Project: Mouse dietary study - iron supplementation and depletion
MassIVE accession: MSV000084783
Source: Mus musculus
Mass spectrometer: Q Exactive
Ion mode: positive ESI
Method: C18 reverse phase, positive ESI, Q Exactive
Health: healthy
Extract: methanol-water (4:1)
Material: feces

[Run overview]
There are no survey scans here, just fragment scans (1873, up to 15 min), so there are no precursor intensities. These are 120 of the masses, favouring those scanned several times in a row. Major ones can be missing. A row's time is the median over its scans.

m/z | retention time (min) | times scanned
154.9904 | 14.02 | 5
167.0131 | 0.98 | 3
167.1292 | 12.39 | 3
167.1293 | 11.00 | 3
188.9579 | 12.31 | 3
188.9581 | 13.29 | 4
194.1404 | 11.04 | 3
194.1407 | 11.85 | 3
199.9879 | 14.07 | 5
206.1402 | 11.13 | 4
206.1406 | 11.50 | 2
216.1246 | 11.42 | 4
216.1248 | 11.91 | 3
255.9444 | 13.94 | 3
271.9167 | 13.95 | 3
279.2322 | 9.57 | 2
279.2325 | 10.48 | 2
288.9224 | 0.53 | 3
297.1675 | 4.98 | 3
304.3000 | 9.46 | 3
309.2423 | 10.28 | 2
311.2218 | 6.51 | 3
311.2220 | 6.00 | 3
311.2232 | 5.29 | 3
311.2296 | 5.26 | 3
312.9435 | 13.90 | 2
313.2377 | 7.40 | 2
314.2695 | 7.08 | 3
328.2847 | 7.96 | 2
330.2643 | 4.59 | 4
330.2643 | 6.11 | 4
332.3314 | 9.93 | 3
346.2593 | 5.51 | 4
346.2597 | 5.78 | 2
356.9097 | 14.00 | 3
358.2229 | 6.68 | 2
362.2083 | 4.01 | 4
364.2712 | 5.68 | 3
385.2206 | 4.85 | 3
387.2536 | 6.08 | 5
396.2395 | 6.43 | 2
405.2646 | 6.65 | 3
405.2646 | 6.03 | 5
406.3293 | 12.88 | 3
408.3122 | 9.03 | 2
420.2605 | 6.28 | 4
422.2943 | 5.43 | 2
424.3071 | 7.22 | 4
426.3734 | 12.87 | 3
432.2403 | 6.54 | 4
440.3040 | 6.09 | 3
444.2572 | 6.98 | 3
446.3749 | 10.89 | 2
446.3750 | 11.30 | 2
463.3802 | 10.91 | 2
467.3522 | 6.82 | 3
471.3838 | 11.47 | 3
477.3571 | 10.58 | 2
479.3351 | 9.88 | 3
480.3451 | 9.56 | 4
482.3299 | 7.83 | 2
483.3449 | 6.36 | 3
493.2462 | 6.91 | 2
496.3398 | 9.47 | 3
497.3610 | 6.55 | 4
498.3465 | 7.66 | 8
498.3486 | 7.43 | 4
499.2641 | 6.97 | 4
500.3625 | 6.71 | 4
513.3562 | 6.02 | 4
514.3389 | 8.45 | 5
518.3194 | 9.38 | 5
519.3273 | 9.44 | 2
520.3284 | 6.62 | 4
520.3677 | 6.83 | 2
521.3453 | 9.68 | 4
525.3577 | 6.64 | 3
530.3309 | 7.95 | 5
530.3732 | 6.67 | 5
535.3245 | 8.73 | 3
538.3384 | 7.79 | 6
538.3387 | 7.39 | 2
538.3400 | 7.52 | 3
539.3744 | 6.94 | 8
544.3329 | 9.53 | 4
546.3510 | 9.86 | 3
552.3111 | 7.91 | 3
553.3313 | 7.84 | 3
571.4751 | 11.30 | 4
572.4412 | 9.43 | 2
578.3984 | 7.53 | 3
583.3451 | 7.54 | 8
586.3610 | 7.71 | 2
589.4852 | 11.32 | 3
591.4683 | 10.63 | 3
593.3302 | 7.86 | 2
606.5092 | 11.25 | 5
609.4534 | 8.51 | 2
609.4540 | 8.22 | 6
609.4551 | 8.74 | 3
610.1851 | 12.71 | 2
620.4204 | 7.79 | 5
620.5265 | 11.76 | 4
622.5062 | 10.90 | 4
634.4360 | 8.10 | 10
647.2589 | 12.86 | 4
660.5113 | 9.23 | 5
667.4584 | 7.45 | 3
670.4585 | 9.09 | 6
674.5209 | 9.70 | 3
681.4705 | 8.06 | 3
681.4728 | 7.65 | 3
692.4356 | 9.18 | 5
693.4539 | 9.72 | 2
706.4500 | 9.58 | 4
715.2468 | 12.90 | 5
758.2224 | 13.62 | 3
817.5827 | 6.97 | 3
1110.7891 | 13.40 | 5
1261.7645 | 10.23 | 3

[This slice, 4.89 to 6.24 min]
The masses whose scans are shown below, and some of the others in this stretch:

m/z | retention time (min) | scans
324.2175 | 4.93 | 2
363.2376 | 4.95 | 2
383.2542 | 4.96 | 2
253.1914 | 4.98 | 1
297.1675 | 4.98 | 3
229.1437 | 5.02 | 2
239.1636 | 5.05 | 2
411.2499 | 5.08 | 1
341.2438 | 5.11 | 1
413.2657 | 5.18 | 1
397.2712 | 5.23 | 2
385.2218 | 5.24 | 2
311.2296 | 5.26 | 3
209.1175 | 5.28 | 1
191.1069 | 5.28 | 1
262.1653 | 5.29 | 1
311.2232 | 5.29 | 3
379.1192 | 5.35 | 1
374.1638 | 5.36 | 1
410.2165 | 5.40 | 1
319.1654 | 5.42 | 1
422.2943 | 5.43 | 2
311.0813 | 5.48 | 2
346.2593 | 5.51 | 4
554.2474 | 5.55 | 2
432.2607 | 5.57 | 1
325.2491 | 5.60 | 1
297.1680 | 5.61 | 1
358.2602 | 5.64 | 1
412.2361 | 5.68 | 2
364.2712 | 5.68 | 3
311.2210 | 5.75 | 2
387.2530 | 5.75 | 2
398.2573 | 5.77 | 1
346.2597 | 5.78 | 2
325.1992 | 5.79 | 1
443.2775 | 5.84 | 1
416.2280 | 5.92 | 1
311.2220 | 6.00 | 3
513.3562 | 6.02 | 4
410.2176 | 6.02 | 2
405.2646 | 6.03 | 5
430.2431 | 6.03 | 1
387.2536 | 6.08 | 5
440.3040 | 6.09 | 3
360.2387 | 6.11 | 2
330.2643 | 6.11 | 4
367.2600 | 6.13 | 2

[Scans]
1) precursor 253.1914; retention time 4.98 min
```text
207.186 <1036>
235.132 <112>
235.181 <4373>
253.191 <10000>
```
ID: C14H25N2O2+; most likely C14H24N2O2 as [M+H]+. No structure assigned. Confidence 0.80.

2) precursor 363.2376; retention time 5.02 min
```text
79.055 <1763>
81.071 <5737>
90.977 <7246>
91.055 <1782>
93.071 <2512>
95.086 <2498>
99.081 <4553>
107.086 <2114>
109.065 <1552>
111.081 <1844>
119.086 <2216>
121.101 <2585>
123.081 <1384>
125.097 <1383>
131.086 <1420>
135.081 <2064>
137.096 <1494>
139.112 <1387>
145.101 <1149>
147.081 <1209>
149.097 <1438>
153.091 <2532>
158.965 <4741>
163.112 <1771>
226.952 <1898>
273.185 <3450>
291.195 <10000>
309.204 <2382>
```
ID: C18H35O7+; most likely C18H34O7 as [M+H]+. No structure assigned. Confidence 0.94.

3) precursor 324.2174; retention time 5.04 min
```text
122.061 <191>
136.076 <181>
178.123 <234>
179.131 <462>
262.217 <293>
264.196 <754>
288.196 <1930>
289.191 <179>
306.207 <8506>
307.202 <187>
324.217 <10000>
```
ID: C18H30NO4+; most likely C18H29NO4 as [M+H]+. No structure assigned. Confidence 0.98.

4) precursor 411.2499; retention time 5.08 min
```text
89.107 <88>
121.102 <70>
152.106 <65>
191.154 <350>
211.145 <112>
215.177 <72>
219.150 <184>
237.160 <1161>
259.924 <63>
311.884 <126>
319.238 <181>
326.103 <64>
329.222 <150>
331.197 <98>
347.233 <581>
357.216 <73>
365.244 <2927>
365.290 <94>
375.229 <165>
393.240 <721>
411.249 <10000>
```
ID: Ion formula C21H35N2O6+; adduct and structure open. Confidence 0.93. Likely class: Carboxylic acids and derivatives.

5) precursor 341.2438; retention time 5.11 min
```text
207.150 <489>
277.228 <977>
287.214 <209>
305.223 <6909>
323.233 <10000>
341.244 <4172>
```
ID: Ion formula C18H33N2O4+; adduct and structure open. Confidence 0.99.

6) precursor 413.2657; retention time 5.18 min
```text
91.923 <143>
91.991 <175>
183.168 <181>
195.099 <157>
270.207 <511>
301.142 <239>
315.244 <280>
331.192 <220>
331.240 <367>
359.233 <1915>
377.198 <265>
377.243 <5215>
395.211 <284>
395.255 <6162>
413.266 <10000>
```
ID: C21H37N2O6+ fits the precursor's mass; [M+H]+ of C21H36N2O6. Structure not assigned.

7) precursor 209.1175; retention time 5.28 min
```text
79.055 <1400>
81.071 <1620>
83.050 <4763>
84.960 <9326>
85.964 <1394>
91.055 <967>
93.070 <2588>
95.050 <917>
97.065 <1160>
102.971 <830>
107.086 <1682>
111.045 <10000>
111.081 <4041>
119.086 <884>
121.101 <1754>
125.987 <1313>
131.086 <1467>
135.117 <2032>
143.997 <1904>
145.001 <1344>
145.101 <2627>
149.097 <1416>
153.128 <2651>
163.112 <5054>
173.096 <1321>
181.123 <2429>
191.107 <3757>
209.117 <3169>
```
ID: Ion formula C12H17O3+; adduct and structure open. Possibly formed in the source. Confidence 1.00.

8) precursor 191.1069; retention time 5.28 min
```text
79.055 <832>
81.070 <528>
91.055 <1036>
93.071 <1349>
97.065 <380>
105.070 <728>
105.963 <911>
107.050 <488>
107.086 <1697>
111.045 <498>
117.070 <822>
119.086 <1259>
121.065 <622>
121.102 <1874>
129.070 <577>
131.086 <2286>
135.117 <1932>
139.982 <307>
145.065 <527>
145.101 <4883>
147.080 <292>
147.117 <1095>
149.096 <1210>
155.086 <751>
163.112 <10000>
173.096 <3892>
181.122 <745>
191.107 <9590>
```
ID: Ion formula C12H15O2+; adduct and structure open. Possibly formed in the source. Confidence 1.00.

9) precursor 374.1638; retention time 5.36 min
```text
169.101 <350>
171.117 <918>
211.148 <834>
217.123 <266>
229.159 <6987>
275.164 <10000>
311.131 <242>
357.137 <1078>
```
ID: C17H28NO6S+; most likely C17H24O6S as [M+NH4]+. No structure assigned. Confidence 0.91.

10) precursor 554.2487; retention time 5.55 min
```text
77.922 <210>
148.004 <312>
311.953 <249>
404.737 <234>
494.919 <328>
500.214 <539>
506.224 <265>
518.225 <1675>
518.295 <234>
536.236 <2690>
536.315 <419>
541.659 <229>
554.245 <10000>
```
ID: Formula candidates: C34H37NO4P+ 0.84. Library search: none.

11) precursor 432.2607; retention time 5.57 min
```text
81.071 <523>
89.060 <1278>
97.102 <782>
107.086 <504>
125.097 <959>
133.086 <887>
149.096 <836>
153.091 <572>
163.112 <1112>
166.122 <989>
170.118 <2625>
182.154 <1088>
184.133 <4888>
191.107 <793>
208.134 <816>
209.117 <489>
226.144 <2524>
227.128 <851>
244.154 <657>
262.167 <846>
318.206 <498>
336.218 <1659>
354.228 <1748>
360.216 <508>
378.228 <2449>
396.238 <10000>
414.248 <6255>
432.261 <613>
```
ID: Formula C21H37NO8 ([M+H]+), rings plus double bonds: 4. No structure assigned.

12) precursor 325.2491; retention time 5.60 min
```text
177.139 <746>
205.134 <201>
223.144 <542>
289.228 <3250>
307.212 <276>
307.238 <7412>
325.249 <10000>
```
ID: C18H33N2O3+; most likely C18H32N2O3 as [M+H]+. No structure assigned. Confidence 0.91.

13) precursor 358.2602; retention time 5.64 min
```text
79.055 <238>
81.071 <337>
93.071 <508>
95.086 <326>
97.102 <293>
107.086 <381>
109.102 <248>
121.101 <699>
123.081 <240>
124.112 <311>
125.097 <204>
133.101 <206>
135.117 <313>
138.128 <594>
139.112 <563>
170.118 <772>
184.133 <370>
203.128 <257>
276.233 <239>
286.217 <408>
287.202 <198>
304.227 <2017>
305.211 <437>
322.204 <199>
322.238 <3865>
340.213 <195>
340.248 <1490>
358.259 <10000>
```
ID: C19H36NO5+; most likely C19H35NO5 as [M+H]+. No structure assigned. Confidence 0.75.

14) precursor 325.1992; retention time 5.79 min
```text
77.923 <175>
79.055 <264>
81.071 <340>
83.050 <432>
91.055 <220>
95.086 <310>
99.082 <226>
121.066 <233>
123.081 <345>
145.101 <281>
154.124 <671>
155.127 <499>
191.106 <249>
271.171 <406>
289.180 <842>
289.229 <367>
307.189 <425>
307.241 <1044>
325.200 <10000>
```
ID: Mass differences fit H2O to 307.189. Low-mass fragments fit 154.124 C9H16NO+, 123.081 C8H11O+, 95.086 C7H11+, 83.050 C5H7O+, 81.071 C6H9+. Formula: undetermined. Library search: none.

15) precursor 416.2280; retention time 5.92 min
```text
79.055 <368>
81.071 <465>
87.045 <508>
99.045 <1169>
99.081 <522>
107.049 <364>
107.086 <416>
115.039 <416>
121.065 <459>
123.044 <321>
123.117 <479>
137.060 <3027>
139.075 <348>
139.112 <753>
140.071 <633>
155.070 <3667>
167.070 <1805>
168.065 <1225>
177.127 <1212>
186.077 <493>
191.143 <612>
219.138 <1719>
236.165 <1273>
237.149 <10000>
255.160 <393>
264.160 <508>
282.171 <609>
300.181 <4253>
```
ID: Tentative composition C20H34NO8+. Confidence 0.69.

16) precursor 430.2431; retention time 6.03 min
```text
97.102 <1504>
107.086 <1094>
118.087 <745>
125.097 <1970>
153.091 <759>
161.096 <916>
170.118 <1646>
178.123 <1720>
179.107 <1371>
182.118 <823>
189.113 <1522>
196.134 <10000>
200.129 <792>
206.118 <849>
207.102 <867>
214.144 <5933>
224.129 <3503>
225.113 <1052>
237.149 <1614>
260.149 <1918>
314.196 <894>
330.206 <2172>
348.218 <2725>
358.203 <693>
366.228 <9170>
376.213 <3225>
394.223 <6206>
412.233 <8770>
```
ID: Tentative composition C21H36NO8+. Confidence 0.87.

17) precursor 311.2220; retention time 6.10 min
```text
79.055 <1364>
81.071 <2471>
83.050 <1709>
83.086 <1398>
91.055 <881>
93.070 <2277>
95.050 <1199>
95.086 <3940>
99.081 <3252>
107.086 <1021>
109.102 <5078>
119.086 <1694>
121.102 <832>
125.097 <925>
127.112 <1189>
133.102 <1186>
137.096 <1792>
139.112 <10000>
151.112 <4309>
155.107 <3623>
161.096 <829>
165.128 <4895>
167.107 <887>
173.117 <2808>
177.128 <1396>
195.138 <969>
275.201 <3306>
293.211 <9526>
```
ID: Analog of FA 18:2;O; mass difference +13.9793, +O -H2. (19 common, 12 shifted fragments) So [M+H]+ of C18H30O4. The scaffold is a hypothesis.

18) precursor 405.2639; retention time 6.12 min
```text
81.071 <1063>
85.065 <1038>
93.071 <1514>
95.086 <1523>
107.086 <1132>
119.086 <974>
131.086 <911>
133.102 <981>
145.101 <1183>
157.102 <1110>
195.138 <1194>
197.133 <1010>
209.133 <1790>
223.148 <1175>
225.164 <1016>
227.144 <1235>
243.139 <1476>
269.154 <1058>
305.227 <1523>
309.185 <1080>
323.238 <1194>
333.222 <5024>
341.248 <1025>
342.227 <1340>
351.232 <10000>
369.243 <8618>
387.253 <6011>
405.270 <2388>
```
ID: Ion formula C24H37O5+; adduct and structure open. Confidence 1.00. Likely class: Steroids and steroid derivatives.

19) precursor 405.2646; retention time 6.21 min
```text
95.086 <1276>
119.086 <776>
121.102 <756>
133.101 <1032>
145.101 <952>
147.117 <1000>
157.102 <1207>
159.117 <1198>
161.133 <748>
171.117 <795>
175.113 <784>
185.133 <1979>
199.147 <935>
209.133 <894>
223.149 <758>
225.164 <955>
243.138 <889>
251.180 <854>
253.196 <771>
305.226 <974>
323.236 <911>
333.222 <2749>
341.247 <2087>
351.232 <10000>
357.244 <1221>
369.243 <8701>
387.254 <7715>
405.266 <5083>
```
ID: Ion formula C24H37O5+; adduct and structure open. Confidence 1.00. Likely class: Steroids and steroid derivatives.

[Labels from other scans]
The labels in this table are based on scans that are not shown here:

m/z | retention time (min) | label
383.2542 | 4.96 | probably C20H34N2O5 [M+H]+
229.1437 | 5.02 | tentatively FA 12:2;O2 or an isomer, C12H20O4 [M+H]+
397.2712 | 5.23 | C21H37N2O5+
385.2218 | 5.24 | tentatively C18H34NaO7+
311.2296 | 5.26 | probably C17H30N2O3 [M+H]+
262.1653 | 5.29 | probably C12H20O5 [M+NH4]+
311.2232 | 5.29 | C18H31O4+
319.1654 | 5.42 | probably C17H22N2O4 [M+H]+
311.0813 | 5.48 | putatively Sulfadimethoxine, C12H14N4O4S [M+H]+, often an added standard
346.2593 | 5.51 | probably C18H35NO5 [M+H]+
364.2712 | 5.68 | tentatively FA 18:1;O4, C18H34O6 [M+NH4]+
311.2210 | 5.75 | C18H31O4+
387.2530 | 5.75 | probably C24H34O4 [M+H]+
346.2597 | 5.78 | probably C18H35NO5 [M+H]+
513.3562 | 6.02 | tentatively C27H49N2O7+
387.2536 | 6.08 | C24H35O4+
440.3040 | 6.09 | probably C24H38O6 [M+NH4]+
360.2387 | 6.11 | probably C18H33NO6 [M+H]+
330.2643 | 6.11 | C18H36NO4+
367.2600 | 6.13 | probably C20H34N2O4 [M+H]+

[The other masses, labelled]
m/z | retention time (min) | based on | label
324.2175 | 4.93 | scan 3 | probably C18H29NO4 [M+H]+
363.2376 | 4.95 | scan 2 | probably C18H34O7 [M+H]+
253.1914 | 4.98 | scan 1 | probably C14H24N2O2 [M+H]+
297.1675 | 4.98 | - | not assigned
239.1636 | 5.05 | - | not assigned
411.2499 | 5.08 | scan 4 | C21H35N2O6+
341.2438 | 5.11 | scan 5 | C18H33N2O4+
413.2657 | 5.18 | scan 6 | probably C21H36N2O6 [M+H]+
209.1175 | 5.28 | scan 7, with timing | probably [M+H-2H2O]+ of the molecule that gives 262.1653 (C12H20O5)
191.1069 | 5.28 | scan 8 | C12H15O2+
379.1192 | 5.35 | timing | probably [M+Na]+ of the molecule that gives 374.1638 (C17H24O6S)
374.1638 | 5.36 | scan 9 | probably C17H24O6S [M+NH4]+
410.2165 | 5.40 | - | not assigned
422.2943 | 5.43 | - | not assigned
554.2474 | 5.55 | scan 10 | not assigned
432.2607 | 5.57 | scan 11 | probably C21H37NO8 [M+H]+
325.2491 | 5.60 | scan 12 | probably C18H32N2O3 [M+H]+
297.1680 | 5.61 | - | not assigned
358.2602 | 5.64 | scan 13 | probably C19H35NO5 [M+H]+
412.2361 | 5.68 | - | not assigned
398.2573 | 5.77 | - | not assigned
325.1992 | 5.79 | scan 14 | not assigned
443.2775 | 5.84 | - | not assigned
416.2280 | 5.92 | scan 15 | tentatively C20H34NO8+
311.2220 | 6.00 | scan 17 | probably C18H30O4 [M+H]+
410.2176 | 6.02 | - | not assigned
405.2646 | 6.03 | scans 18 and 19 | C24H37O5+
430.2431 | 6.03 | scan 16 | tentatively C21H36NO8+

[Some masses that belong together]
- At 5.29 min, 2 masses probably come from one molecule, C12H20O5: 262.1653 [M+NH4]+ and 209.1175 [M+H-2H2O]+.
- At 5.36 min, 2 masses probably come from one molecule, C17H24O6S: 374.1638 [M+NH4]+ and 379.1192 [M+Na]+.